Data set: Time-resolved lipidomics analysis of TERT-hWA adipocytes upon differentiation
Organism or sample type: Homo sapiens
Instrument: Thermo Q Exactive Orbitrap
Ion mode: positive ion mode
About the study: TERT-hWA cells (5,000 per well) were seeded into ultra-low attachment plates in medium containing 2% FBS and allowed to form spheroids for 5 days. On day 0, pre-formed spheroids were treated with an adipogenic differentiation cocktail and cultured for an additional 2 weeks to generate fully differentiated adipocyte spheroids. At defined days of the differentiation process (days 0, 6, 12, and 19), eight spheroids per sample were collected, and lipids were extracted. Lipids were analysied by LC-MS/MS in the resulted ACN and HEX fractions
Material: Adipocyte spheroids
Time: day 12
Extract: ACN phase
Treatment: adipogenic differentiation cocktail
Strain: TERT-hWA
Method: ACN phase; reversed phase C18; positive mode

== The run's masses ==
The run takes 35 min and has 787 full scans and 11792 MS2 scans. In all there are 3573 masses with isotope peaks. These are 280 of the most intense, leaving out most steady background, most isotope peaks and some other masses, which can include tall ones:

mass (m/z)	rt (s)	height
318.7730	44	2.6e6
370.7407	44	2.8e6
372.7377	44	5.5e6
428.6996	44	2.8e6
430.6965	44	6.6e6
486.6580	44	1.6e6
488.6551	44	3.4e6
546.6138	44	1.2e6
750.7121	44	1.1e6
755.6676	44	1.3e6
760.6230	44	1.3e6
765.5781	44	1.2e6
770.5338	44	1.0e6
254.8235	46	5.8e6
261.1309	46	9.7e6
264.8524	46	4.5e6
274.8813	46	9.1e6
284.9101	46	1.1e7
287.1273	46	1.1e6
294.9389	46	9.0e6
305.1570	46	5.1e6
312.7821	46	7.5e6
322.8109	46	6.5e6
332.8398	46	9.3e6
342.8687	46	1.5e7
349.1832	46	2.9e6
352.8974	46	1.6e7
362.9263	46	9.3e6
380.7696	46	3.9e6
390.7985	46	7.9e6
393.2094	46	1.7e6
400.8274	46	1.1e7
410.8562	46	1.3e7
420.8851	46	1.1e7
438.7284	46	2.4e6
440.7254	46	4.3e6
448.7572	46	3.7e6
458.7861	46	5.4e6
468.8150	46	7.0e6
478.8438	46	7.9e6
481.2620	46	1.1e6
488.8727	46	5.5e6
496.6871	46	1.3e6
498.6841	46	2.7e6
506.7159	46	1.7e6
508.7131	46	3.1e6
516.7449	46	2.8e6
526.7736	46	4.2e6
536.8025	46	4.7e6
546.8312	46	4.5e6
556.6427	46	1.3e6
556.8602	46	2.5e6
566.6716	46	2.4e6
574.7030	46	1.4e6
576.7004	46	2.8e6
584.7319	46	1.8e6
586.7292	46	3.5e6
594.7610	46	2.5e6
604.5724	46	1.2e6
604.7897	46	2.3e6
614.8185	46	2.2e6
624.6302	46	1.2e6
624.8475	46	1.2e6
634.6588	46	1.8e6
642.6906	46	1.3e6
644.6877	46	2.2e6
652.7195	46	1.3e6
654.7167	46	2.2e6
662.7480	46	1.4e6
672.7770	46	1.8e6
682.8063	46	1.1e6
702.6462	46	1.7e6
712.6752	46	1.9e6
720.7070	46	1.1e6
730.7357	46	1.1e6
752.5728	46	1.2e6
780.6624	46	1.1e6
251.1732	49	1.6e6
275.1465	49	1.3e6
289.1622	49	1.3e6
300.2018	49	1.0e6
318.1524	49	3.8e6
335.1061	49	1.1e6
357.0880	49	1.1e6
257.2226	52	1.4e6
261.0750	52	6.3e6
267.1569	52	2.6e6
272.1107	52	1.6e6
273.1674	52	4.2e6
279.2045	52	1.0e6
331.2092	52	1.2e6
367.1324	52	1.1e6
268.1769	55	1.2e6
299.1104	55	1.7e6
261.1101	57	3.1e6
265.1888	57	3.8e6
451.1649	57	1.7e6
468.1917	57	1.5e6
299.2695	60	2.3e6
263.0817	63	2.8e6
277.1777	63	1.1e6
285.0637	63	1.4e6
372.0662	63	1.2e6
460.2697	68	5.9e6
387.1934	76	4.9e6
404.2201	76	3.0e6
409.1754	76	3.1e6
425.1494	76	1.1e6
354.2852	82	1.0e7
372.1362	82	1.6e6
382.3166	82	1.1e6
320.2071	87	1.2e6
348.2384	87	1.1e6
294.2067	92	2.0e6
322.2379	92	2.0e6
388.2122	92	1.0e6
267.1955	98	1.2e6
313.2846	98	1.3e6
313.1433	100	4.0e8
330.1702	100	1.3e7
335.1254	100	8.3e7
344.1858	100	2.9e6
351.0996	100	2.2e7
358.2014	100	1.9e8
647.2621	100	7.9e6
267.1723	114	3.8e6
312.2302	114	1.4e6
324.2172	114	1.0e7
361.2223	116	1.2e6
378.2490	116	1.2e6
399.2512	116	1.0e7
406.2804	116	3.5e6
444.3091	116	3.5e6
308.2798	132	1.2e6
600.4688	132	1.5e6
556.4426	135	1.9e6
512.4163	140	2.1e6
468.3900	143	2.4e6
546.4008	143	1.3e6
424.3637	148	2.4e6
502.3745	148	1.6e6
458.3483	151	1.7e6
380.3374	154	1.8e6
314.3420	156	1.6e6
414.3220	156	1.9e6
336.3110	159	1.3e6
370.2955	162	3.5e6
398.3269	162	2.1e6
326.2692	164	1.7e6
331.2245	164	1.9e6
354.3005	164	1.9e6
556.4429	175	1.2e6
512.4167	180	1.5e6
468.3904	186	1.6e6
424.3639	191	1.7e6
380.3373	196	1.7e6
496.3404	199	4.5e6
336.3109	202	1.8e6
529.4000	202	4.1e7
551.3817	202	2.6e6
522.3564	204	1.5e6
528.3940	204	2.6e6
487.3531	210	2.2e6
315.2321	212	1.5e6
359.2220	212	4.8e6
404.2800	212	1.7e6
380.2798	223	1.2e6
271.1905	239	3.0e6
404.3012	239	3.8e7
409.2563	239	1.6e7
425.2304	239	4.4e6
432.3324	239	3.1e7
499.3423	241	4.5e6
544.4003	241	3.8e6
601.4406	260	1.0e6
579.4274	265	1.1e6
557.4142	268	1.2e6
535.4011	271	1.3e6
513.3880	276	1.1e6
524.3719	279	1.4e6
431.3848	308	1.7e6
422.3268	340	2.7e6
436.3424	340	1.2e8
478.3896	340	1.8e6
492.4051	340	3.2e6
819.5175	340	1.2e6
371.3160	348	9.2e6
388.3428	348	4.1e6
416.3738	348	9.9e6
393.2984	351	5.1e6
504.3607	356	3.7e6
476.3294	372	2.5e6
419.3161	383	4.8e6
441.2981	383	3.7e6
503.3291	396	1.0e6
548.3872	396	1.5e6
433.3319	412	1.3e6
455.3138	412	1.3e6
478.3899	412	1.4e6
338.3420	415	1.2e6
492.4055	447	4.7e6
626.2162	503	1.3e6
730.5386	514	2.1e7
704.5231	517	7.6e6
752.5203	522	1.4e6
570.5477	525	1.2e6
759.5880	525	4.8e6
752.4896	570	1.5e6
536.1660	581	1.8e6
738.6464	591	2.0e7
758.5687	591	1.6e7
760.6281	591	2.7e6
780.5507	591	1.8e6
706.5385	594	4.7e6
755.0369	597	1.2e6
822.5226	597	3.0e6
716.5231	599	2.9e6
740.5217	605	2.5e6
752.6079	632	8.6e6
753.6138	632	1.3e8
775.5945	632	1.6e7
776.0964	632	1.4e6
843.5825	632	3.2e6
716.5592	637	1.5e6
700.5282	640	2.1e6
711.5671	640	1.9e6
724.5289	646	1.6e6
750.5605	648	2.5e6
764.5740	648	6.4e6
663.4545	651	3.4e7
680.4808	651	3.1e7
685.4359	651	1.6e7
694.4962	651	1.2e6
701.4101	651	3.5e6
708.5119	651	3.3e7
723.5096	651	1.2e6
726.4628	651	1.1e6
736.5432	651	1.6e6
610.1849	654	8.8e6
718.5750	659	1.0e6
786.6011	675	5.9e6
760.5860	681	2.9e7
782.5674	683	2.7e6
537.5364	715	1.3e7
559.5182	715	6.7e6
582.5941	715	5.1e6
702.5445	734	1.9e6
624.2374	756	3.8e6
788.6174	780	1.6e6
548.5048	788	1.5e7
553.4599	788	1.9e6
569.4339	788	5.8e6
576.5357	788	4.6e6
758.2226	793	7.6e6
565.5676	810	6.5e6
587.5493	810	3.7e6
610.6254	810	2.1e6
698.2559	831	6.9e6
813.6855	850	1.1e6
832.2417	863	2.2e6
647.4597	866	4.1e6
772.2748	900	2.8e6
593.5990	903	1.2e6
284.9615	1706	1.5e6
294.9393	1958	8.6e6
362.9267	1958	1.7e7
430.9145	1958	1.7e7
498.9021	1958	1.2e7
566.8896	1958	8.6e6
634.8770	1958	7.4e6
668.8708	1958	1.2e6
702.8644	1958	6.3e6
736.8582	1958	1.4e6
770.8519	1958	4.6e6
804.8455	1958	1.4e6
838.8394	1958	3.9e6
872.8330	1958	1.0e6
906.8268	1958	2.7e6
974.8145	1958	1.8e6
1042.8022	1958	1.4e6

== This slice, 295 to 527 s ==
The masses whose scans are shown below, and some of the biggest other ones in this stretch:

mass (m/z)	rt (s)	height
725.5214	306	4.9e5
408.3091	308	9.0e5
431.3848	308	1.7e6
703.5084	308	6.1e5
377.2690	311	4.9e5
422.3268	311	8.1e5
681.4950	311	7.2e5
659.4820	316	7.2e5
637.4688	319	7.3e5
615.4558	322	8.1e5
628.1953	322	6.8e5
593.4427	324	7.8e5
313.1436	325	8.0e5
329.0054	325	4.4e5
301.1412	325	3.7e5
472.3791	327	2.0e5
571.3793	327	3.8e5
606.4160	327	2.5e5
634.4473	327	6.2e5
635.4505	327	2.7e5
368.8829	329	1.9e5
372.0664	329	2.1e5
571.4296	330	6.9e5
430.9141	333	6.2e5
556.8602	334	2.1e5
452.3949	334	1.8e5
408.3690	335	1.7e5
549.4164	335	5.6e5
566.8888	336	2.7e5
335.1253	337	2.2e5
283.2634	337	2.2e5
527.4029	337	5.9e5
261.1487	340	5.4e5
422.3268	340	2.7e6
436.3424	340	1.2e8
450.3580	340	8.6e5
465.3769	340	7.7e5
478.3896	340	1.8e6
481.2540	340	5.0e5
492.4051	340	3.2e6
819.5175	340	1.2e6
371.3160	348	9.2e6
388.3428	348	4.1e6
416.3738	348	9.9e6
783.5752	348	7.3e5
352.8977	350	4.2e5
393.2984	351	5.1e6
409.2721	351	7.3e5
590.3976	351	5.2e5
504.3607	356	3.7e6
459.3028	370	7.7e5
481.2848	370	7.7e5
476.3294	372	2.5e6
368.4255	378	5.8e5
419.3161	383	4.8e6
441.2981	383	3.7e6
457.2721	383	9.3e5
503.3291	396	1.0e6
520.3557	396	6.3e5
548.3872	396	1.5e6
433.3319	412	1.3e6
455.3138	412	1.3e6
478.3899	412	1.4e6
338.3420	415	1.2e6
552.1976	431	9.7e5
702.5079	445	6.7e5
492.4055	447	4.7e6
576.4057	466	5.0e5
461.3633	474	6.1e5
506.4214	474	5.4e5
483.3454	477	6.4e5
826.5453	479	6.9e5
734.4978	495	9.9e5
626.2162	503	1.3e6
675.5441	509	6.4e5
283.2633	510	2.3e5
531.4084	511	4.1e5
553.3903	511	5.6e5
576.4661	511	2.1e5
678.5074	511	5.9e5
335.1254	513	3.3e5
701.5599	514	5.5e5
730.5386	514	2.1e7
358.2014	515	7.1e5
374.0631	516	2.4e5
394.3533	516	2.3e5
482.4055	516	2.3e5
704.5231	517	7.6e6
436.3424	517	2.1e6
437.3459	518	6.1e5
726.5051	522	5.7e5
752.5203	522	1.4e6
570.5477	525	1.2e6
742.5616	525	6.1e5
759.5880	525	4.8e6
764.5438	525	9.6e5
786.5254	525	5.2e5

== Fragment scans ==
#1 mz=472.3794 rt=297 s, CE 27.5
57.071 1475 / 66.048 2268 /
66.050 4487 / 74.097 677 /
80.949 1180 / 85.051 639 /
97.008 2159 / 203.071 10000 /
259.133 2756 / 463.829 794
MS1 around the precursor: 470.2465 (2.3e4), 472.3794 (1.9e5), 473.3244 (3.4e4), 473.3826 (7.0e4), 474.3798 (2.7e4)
The ion is C30H50NO3+. This scan alone may not settle the call.
Annotated peaks:
  57.071: C4H9+
  203.071: C12H11O3+
  259.133: C16H19O3+

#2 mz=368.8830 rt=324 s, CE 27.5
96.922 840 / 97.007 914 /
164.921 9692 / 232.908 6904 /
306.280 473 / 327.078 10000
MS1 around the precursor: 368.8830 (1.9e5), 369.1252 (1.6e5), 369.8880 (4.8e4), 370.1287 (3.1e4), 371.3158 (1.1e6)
Likely inorganic or metal-containing ion. The spectrum may be mixed.

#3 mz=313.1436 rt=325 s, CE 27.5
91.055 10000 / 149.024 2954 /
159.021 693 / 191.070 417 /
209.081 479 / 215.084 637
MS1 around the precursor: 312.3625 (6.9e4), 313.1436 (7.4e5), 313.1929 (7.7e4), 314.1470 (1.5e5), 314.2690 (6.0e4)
Likely Benzyl butyl phthalate, CCCCOC(=O)c1ccccc1C(=O)OCc1ccccc1 or a close isomer (C19H20O4, [M+H]+). Likely class: Benzene and substituted derivatives.
Annotated peaks:
  91.055: C7H7+
  149.024: C8H5O3+ loss of C11H16O
  191.070: C11H11O3+ loss of C8H10O
  209.081: C11H13O4+ loss of C8H8

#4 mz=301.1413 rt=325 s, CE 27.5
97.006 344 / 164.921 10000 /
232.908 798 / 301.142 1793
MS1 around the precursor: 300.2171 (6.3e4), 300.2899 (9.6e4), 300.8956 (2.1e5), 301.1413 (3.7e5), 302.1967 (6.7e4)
The ion is C16H22NaO4+. This ion alone may not settle the call. Some main peaks are unassigned, so the spectrum may be mixed.

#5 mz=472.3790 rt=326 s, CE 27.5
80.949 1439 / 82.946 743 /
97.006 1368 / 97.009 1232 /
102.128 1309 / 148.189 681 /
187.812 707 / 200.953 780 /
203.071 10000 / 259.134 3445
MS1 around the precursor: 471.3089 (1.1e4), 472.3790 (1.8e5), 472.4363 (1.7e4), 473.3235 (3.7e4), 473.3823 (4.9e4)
Best ion formula, uncertain: C30H50NO3+.
Annotated peaks:
  102.128: C6H16N+
  203.071: C12H11O3+
  259.134: C16H19O3+

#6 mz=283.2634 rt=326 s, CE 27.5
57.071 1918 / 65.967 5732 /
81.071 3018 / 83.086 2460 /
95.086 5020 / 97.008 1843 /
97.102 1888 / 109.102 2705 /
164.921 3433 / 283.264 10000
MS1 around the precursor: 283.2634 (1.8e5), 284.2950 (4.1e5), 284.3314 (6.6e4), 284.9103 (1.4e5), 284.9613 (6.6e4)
Likely formula C18H34O2 ([M+H]+, ion C18H35O2+).
Annotated peaks:
  57.071: C4H9+
  81.071: C6H9+
  83.086: C6H11+
  95.086: C7H11+ loss of C11H24O2
  97.102: C7H13+ loss of C11H22O2
  109.102: C8H13+ loss of C10H22O2
  283.264: precursor

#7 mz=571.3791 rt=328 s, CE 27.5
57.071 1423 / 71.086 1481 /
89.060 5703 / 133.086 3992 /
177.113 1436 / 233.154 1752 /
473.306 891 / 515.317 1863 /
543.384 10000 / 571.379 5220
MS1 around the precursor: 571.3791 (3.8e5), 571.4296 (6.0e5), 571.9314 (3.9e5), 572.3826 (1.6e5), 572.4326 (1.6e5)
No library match. No formula scored well. Losses from the precursor: CO to 543.384. Low-mass fragments fit 133.086 C6H13O3+, 89.060 C4H9O2+. Often a marker: 133.086 (polyethylene glycol unit), 89.060 (polyethylene glycol unit); isomers are possible. The spectrum may be mixed.

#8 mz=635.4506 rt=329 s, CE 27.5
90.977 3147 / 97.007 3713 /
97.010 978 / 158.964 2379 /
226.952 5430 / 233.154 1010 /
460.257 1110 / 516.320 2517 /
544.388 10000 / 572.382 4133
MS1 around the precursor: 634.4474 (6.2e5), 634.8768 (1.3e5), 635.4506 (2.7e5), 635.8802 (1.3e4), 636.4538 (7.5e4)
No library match. No formula scored well. Losses from the precursor: C3H9NO2 to 544.388.

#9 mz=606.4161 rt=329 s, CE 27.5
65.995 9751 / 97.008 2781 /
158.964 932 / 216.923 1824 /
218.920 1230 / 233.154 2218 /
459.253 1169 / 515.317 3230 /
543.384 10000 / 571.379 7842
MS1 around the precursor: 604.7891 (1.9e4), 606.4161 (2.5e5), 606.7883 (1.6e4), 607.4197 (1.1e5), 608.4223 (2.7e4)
Best ion formula, uncertain: C38H56NO5+.
Annotated peaks:
  233.154: C15H21O2+
  543.384: C37H51O3+ loss of CH5NO2
  571.379: C38H51O4+ loss of H2O + NH3

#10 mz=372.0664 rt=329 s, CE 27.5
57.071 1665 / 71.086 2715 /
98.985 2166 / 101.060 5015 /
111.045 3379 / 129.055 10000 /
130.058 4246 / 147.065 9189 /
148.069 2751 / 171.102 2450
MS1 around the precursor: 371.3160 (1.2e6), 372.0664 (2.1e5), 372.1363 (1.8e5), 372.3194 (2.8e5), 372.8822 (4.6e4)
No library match. No formula scored well. Low-mass fragments fit 171.102 C9H15O3+, 147.065 C6H11O4+, 129.055 C6H9O3+, 111.045 C6H7O2+, 101.060 C5H9O2+. The spectrum may be mixed.

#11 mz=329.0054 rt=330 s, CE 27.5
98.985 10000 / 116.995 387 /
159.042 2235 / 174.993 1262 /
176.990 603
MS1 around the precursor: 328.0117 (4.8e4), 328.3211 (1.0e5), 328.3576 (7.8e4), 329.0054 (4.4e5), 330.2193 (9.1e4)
Best ion formula, uncertain: C9H19Cl3O4P+. What was isolated is the M+2 isotope of that ion.

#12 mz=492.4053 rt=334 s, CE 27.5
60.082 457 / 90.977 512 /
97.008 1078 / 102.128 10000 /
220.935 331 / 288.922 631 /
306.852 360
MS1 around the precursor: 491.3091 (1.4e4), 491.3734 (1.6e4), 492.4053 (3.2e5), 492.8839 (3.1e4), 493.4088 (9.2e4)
Best ion formula, uncertain: C30H54NO4+.
Annotated peaks:
  60.082: C3H10N+
  102.128: C6H16N+

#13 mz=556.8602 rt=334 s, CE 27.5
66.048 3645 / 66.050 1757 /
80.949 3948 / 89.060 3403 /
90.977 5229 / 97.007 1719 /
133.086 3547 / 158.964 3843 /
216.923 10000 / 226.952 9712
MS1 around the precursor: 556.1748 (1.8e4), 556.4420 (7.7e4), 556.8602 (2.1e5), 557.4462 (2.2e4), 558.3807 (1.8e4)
Likely inorganic or metal-containing ion.

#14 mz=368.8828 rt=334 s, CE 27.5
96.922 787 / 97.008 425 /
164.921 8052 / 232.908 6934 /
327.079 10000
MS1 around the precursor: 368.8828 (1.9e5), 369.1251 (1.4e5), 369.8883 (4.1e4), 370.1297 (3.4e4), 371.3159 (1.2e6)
Likely inorganic or metal-containing ion.

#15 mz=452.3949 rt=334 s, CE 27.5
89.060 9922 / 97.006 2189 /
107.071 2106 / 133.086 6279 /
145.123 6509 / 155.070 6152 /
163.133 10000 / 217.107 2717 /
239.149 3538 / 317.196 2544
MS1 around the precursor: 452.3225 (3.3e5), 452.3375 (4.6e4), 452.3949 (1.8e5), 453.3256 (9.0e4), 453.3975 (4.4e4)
Likely formula C24H50O6 ([M+NH4]+, ion C24H54NO6+). The spectrum may be mixed.
Structure candidates for C24H50O6 [M+NH4]+, most likely first:
  CCCCCCCCCCCCCCOCCOCCOCCOCCOCCO 0.19
  CCCCCCCCCCOCCOCCOCCOCCOCCOCCCC 0.09
  none of these 0.72
Annotated peaks:
  107.071: C4H11O3+
  145.123: C8H17O2+
  155.070: C8H11O3+
  163.133: C8H19O3+
  239.149: C10H23O6+

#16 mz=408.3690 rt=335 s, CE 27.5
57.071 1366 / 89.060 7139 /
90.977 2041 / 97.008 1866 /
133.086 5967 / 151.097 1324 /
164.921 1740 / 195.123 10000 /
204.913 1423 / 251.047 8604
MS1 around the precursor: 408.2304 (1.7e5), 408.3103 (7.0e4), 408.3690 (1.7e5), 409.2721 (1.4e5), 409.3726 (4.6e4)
Best ion formula, uncertain: C22H50NO5+. The spectrum may be mixed.
Structure candidates for C22H46O5 [M+NH4]+, most likely first:
  2-[2-[2-(2-tetradecoxyethoxy)ethoxy]ethoxy]ethanol, CCCCCCCCCCCCCCOCCOCCOCCOCCO 0.39
  CCCCCCCCCCCCC(C)OCCOCCOCCOCCO (in silico) 0.03
  none of these 0.58
Annotated peaks:
  57.071: C4H9+
  151.097: C6H15O4+
  195.123: C8H19O5+

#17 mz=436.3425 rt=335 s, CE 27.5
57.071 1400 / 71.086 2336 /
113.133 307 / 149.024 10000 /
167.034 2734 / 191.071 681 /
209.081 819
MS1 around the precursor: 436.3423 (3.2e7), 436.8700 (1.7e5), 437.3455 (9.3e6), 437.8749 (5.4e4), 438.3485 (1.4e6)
Likely formula C26H42O4 ([M+NH4]+, ion C26H46NO4+). Likely class: Benzene and substituted derivatives.
Structure candidates for C26H42O4 [M+NH4]+, most likely first:
  Dinonyl phthalate, CCCCCCCCCOC(=O)c1ccccc1C(=O)OCCCCCCCCC 0.11
  Octyl decyl phthalate, CCCCCCCCCCOC(=O)c1ccccc1C(=O)OCCCCCCCC 0.05
  1-O-heptyl 2-O-undecyl benzene-1,2-dicarboxylate, CCCCCCCCCCCOC(=O)c1ccccc1C(=O)OCCCCCCC 0.04
  bis(2-ethylheptyl) benzene-1,2-dicarboxylate, CCCCCC(CC)COC(=O)c1ccccc1C(=O)OCC(CC)CCCCC 0.03
  none of these 0.77
Annotated peaks:
  57.071: C4H9+
  71.086: C5H11+
  149.024: C8H5O3+
  167.034: C8H7O4+
  191.071: C11H11O3+
  209.081: C11H13O4+

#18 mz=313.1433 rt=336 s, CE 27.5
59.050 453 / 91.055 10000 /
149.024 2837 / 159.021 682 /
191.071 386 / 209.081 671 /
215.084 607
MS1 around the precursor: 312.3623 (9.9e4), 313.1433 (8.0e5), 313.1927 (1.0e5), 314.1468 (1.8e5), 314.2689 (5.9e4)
Likely Benzyl butyl phthalate, CCCCOC(=O)c1ccccc1C(=O)OCc1ccccc1 or a close isomer (C19H20O4, [M+H]+). Likely class: Benzene and substituted derivatives.
Annotated peaks:
  59.050: C3H7O+
  91.055: C7H7+
  149.024: C8H5O3+ loss of C11H16O
  209.081: C11H13O4+ loss of C8H8

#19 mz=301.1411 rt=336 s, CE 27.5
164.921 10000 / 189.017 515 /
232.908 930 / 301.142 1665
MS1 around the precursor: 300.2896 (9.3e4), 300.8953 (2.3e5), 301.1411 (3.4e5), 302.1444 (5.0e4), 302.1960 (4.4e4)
The ion is C16H22NaO4+. This ion alone may not settle the call. Some main peaks are unassigned, so the spectrum may be mixed.

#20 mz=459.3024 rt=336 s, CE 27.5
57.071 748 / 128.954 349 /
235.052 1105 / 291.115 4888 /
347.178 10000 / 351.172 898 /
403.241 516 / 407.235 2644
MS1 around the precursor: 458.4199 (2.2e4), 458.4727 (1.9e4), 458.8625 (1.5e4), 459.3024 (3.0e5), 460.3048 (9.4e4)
Tentatively bis(2,4-ditert-butylphenyl) hydrogen phosphite, CC(C)(C)c1ccc(OP(O)Oc2ccc(C(C)(C)C)cc2C(C)(C)C)c(C(C)(C)C)c1 (C28H43O3P, [M+H]+). Likely class: Benzene and substituted derivatives.
Structure candidates for C28H43O3P [M+H]+, most likely first:
  bis(2,4-ditert-butylphenyl) hydrogen phosphite, CC(C)(C)c1ccc(OP(O)Oc2ccc(C(C)(C)C)cc2C(C)(C)C)c(C(C)(C)C)c1 0.60
  none of these 0.40
Annotated peaks:
  57.071: C4H9+
  235.052: C12H12O3P+
  291.115: C16H20O3P+ loss of C12H24
  347.178: C20H28O3P+ loss of C8H16
  403.241: C24H36O3P+ loss of C4H8

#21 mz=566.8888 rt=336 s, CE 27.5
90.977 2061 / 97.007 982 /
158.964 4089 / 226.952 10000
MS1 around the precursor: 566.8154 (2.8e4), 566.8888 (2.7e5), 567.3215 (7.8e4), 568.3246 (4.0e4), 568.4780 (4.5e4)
Likely salt cluster ion.

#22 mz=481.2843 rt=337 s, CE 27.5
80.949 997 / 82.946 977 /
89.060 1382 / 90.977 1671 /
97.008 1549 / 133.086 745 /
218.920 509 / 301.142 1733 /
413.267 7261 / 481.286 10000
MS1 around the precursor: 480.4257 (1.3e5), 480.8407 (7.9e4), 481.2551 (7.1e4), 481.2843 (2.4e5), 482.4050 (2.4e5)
Comes out with scan 20, and the two masses fit one molecule, C28H43O3P, as [M+H]+ there and [M+Na]+ here. The ion is then C28H43NaO3P+.

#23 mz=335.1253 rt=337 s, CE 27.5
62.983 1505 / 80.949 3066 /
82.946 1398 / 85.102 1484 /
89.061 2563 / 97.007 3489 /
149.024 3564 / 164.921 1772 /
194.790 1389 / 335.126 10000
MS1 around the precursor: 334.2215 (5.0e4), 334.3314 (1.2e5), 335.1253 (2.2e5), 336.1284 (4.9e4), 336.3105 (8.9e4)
The ion is C19H20NaO4+. This ion alone may not settle the call.

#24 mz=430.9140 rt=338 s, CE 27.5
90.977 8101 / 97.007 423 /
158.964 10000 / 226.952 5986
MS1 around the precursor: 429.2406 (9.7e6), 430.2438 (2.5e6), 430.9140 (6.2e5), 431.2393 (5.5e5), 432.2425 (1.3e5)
Likely salt cluster ion.

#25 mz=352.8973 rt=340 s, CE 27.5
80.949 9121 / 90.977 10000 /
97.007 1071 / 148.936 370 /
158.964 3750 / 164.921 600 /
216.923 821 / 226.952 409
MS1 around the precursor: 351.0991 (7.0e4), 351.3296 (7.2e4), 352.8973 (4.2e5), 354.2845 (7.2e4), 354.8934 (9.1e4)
Likely inorganic or metal-containing ion.

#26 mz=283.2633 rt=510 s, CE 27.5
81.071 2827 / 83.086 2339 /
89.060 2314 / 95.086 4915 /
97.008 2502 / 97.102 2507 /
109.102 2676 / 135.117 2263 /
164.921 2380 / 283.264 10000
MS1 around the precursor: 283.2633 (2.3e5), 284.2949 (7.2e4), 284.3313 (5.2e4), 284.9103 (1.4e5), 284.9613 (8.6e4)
Likely formula C18H34O2 ([M+H]+, ion C18H35O2+).
Annotated peaks:
  81.071: C6H9+
  83.086: C6H11+
  95.086: C7H11+ loss of C11H24O2
  97.102: C7H13+ loss of C11H22O2
  109.102: C8H13+ loss of C10H22O2
  135.117: C10H15+
  283.264: precursor

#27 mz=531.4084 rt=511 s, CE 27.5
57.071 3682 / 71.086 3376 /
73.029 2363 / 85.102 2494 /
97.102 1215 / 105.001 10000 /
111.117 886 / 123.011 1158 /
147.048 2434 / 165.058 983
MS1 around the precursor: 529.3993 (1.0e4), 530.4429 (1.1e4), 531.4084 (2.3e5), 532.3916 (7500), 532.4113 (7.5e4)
Likely CCCCCCCCCCCCOC(=O)CCSCCC(=O)OCCCCCCC(O)CCCCC or a close isomer (C30H58O5S, [M+H]+). Likely class: Carboxylic acids and derivatives.
Annotated peaks:
  57.071: C4H9+
  71.086: C5H11+
  73.029: C3H5O2+
  85.102: C6H13+
  97.102: C7H13+
  105.001: C3H5O2S+
  111.117: C8H15+
  123.011: C3H7O3S+
  147.048: C6H11O2S+
  165.058: C6H13O3S+

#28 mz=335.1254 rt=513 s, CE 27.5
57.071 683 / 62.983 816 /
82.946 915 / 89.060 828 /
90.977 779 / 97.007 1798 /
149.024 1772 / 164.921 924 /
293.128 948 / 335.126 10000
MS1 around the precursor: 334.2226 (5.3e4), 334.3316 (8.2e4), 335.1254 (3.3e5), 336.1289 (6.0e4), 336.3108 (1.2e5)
The ion is C19H20NaO4+. This ion alone may not settle the call.

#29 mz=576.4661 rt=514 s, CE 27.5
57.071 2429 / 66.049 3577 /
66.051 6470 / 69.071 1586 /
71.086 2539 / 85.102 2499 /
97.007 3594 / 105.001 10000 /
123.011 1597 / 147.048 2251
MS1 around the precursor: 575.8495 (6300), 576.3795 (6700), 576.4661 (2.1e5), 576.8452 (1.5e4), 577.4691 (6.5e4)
Likely formula C32H62O5S ([M+NH4]+, ion C32H66NO5S+). Likely class: Carboxylic acids and derivatives. This scan alone may not settle the call.
Structure candidates for C32H62O5S [M+NH4]+, most likely first:
  CCCCCCCCCCCCCCOC(=O)CCS(=O)CCC(=O)OCCCCCCCCCCCC (in silico) 0.16
  none of these 0.84
Annotated peaks:
  57.071: C4H9+
  69.071: C5H9+
  71.086: C5H11+
  85.102: C6H13+
  105.001: C3H5O2S+
  123.011: C3H7O3S+
  147.048: C6H11O2S+

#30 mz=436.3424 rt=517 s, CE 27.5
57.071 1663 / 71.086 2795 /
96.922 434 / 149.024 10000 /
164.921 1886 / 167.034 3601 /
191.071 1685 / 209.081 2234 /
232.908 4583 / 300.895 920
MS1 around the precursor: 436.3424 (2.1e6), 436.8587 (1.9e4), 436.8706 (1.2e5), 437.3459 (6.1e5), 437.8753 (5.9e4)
[M+NH4]+ of C26H42O4; a weak lead is Diisononyl phthalate, CC(C)CCCCCCOC(=O)c1ccccc1C(=O)OCCCCCCC(C)C or something close to it. Likely class: Benzene and substituted derivatives.
Structure candidates for C26H42O4 [M+NH4]+, most likely first:
  Diisononyl phthalate, CC(C)CCCCCCOC(=O)c1ccccc1C(=O)OCCCCCCC(C)C 0.27
  3-O-pentadecyl 1-O-propyl benzene-1,3-dicarboxylate, CCCCCCCCCCCCCCCOC(=O)c1cccc(C(=O)OCCC)c1 0.03
  Dinonyl phthalate, CCCCCCCCCOC(=O)c1ccccc1C(=O)OCCCCCCCCC 0.03
  Octyl decyl phthalate, CCCCCCCCCCOC(=O)c1ccccc1C(=O)OCCCCCCCC 0.03
  none of these 0.64
Annotated peaks:
  57.071: C4H9+
  71.086: C5H11+
  149.024: C8H5O3+
  167.034: C8H7O4+
  191.071: C11H11O3+
  209.081: C11H13O4+

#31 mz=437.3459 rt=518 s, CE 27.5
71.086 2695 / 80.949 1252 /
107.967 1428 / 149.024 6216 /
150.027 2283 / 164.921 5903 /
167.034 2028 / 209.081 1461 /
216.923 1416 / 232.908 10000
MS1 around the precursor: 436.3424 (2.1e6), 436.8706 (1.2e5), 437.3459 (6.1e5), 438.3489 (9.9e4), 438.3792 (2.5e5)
The ion is C26H46NO4+. What was isolated is the M+1 isotope of that ion.

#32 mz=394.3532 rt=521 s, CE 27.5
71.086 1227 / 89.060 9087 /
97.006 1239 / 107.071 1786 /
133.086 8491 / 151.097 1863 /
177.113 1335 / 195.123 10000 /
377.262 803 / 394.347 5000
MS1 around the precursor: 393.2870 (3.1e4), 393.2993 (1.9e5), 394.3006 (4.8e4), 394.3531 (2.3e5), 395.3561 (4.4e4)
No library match. No formula scored well. Low-mass fragments fit 151.097 C6H15O4+, 133.086 C6H13O3+, 107.071 C4H11O3+, 89.060 C4H9O2+. Often a marker: 133.086 (polyethylene glycol unit), 89.060 (polyethylene glycol unit); isomers are possible.

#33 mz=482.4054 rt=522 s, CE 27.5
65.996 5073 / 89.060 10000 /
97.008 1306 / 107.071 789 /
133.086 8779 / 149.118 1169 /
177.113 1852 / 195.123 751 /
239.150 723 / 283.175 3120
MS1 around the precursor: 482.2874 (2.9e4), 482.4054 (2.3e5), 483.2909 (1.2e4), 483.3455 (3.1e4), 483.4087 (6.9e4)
Likely formula C25H52O7 ([M+NH4]+, ion C25H56NO7+). Likely class: Organooxygen compounds.
Structure candidates for C25H52O7 [M+NH4]+, most likely first:
  CCCCCCCCCCCCCOCCOCCOCCOCCOCCOCCO 0.27
  CCCCCCCCCCCC(C)OCCOCCOCCOCCOCCOCCO (in silico) 0.08
  none of these 0.65
Annotated peaks:
  107.071: C4H11O3+
  149.118: C7H17O3+
  195.123: C8H19O5+
  239.150: C10H23O6+
  283.175: C12H27O7+ loss of C13H29N

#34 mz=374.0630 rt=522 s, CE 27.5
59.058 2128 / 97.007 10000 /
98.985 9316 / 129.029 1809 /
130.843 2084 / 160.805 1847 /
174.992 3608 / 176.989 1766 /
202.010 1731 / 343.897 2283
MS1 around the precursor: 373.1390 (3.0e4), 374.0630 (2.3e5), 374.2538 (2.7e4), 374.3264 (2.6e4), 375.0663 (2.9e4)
Likely inorganic or metal-containing ion. This scan alone may not settle the call.

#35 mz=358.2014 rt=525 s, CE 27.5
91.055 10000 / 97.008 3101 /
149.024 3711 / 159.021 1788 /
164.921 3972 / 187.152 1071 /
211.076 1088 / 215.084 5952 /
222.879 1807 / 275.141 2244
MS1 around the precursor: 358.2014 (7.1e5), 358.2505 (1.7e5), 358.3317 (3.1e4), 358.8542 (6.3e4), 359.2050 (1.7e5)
Best ion formula, uncertain: C21H28NO4+. This spectrum alone may not be enough to confirm it.

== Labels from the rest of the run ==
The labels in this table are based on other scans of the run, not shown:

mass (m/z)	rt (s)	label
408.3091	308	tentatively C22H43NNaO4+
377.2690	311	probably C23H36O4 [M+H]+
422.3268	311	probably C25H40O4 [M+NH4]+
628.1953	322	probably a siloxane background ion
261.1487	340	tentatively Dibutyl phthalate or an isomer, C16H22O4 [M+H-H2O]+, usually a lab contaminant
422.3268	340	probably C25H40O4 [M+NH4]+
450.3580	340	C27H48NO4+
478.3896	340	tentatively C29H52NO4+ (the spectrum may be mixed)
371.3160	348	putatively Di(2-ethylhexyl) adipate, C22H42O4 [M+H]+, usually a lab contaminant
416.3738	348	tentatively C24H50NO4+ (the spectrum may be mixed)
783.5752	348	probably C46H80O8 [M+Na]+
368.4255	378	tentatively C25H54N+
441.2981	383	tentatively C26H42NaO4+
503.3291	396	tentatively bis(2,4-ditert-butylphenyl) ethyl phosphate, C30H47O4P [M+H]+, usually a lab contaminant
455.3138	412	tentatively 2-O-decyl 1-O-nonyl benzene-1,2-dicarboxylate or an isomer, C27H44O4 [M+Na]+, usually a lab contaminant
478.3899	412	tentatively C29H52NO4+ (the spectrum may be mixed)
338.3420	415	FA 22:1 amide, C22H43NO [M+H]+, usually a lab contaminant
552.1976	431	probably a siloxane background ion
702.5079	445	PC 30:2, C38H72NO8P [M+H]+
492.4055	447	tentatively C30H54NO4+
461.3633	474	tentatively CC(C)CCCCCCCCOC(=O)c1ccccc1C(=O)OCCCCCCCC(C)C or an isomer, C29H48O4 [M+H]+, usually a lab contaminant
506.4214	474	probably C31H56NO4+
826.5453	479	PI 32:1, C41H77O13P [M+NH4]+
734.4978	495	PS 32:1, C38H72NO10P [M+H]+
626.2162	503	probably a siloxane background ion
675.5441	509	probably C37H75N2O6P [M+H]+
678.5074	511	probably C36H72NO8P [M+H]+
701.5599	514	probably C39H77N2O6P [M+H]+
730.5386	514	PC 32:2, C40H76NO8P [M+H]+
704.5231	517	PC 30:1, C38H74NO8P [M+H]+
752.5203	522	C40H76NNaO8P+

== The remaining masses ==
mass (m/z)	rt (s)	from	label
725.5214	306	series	probably an ethoxylated polymer, in a series with steps of C2H4O
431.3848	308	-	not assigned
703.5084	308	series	probably an ethoxylated polymer, in a series with steps of C2H4O
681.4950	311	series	probably an ethoxylated polymer, in a series with steps of C2H4O
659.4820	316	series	probably an ethoxylated polymer, in a series with steps of C2H4O
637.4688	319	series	probably an ethoxylated polymer, in a series with steps of C2H4O
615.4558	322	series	probably an ethoxylated polymer, in a series with steps of C2H4O
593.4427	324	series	probably an ethoxylated polymer, in a series with steps of C2H4O
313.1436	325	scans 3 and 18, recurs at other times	likely Benzyl butyl phthalate or an isomer, C19H20O4 [M+H]+, usually a lab contaminant (perhaps background, or a peak's tail)
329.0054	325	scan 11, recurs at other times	perhaps an isotope peak of C9H19Cl3O4P+ (perhaps background, or a peak's tail)
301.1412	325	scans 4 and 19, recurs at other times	probably C16H22NaO4+ (the spectrum may be mixed) (perhaps background, or a peak's tail)
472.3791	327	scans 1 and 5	probably C30H50NO3+
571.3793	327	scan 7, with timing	probably an in-source fragment of the molecule that gives 606.4160 (tentatively C38H56NO5+)
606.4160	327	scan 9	tentatively C38H56NO5+
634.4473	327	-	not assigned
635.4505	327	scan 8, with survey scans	probably an isotope peak of 634.4473
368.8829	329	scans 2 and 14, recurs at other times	probably an inorganic or metal-containing ion (perhaps background, or a peak's tail)
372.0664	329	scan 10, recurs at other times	not assigned (perhaps background, or a peak's tail)
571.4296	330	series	probably an ethoxylated polymer, in a series with steps of C2H4O
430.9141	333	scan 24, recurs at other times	probably a salt cluster ion (perhaps background, or a peak's tail)
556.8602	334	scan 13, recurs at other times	probably an inorganic or metal-containing ion (perhaps background, or a peak's tail)
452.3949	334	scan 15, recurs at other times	probably C24H50O6 [M+NH4]+ (the spectrum may be mixed) (perhaps background, or a peak's tail)
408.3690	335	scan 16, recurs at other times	tentatively C22H50NO5+ (the spectrum may be mixed) (perhaps background, or a peak's tail)
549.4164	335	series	probably an ethoxylated polymer, in a series with steps of C2H4O
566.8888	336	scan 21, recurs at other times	probably a salt cluster ion (perhaps background, or a peak's tail)
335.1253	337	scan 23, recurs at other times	probably C19H20NaO4+ (perhaps background, or a peak's tail)
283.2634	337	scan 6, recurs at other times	probably C18H34O2 [M+H]+ (perhaps background, or a peak's tail)
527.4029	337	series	probably an ethoxylated polymer, in a series with steps of C2H4O
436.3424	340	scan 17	probably C26H42O4 [M+NH4]+
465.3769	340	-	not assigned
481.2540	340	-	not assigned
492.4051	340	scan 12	tentatively C30H54NO4+
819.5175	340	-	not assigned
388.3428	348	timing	probably [M+NH4]+ of the molecule that gives 371.3160 (putatively Di(2-ethylhexyl) adipate), usually a lab contaminant
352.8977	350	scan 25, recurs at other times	probably an inorganic or metal-containing ion (perhaps background, or a peak's tail)
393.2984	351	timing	probably [M+Na]+ of the molecule that gives 371.3160 (putatively Di(2-ethylhexyl) adipate), usually a lab contaminant
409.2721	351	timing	probably [M+K]+ of the molecule that gives 371.3160 (putatively Di(2-ethylhexyl) adipate), usually a lab contaminant
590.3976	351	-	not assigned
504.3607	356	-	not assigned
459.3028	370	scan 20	tentatively bis(2,4-ditert-butylphenyl) hydrogen phosphite, C28H43O3P [M+H]+, usually a lab contaminant
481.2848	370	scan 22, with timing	probably [M+Na]+ of the molecule that gives 459.3028 (C28H43O3P), usually a lab contaminant
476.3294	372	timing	probably [M+NH4]+ of the molecule that gives 459.3028 (C28H43O3P), usually a lab contaminant
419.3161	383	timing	probably [M+H]+ of the molecule that gives 441.2981 (tentatively C26H42O4)
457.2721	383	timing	probably [M+K]+ of the molecule that gives 441.2981 (tentatively C26H42O4)
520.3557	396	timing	probably [M+NH4]+ of the molecule that gives 503.3291 (tentatively bis(2,4-ditert-butylphenyl) ethyl phosphate), usually a lab contaminant
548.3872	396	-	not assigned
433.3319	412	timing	probably [M+H]+ of the molecule that gives 455.3138 (C27H44O4), usually a lab contaminant
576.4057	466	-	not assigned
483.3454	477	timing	probably [M+Na]+ of the molecule that gives 461.3633 (C29H48O4), usually a lab contaminant
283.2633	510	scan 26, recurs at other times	probably C18H34O2 [M+H]+ (perhaps background, or a peak's tail)
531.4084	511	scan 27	likely CCCCCCCCCCCCOC(=O)CCSCCC(=O)OCCCCCCC(O)CCCCC or an isomer, C30H58O5S [M+H]+, usually a lab contaminant
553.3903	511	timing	probably [M+Na]+ of the molecule that gives 531.4084 (likely CCCCCCCCCCCCOC(=O)CCSCCC(=O)OCCCCCCC(O)CCCCC or an isomer), usually a lab contaminant
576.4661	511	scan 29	probably C32H62O5S [M+NH4]+
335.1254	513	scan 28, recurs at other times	probably C19H20NaO4+ (perhaps background, or a peak's tail)
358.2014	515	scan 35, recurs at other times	tentatively C21H28NO4+ (perhaps background, or a peak's tail)
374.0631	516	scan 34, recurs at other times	probably an inorganic or metal-containing ion (perhaps background, or a peak's tail)
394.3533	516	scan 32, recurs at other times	not assigned (perhaps background, or a peak's tail)
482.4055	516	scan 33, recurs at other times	probably C25H52O7 [M+NH4]+ (perhaps background, or a peak's tail)
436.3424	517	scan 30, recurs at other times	tentatively Diisononyl phthalate or an isomer, C26H42O4 [M+NH4]+, usually a lab contaminant (perhaps background, or a peak's tail)
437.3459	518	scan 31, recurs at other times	perhaps an isotope peak of C26H46NO4+ (perhaps background, or a peak's tail)
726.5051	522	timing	probably [M+Na]+ of the molecule that gives 704.5231 (PC 30:1)
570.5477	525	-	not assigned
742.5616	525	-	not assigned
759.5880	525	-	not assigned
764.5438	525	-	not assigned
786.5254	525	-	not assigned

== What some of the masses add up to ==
- At 348 s, 4 masses probably come from one molecule, putatively Di(2-ethylhexyl) adipate (C22H42O4), usually a lab contaminant: 371.3160 [M+H]+, 393.2984 [M+Na]+, 388.3428 [M+NH4]+ and 409.2721 [M+K]+.
- At 370 s, 3 masses probably come from one molecule, tentatively bis(2,4-ditert-butylphenyl) hydrogen phosphite (C28H43O3P), usually a lab contaminant: 459.3028 [M+H]+, 481.2848 [M+Na]+ and 476.3294 [M+NH4]+.
- At 383 s, 3 masses probably come from one molecule, C26H42O4: 441.2981 [M+Na]+, 419.3161 [M+H]+ and 457.2721 [M+K]+.
- At 396 s, 2 masses probably come from one molecule, tentatively bis(2,4-ditert-butylphenyl) ethyl phosphate (C30H47O4P), usually a lab contaminant: 503.3291 [M+H]+ and 520.3557 [M+NH4]+.
- At 412 s, 2 masses probably come from one molecule, tentatively 2-O-decyl 1-O-nonyl benzene-1,2-dicarboxylate or an isomer (C27H44O4), usually a lab contaminant: 455.3138 [M+Na]+ and 433.3319 [M+H]+.
- At 474 s, 2 masses probably come from one molecule, tentatively CC(C)CCCCCCCCOC(=O)c1ccccc1C(=O)OCCCCCCCC(C)C or an isomer (C29H48O4), usually a lab contaminant: 461.3633 [M+H]+ and 483.3454 [M+Na]+.
- At 511 s, 2 masses probably come from one molecule, likely CCCCCCCCCCCCOC(=O)CCSCCC(=O)OCCCCCCC(O)CCCCC or an isomer (C30H58O5S), usually a lab contaminant: 531.4084 [M+H]+ and 553.3903 [M+Na]+.
- At 517 s, 2 masses probably come from one molecule, PC 30:1 (C38H74NO8P): 704.5231 [M+H]+ and 726.5051 [M+Na]+.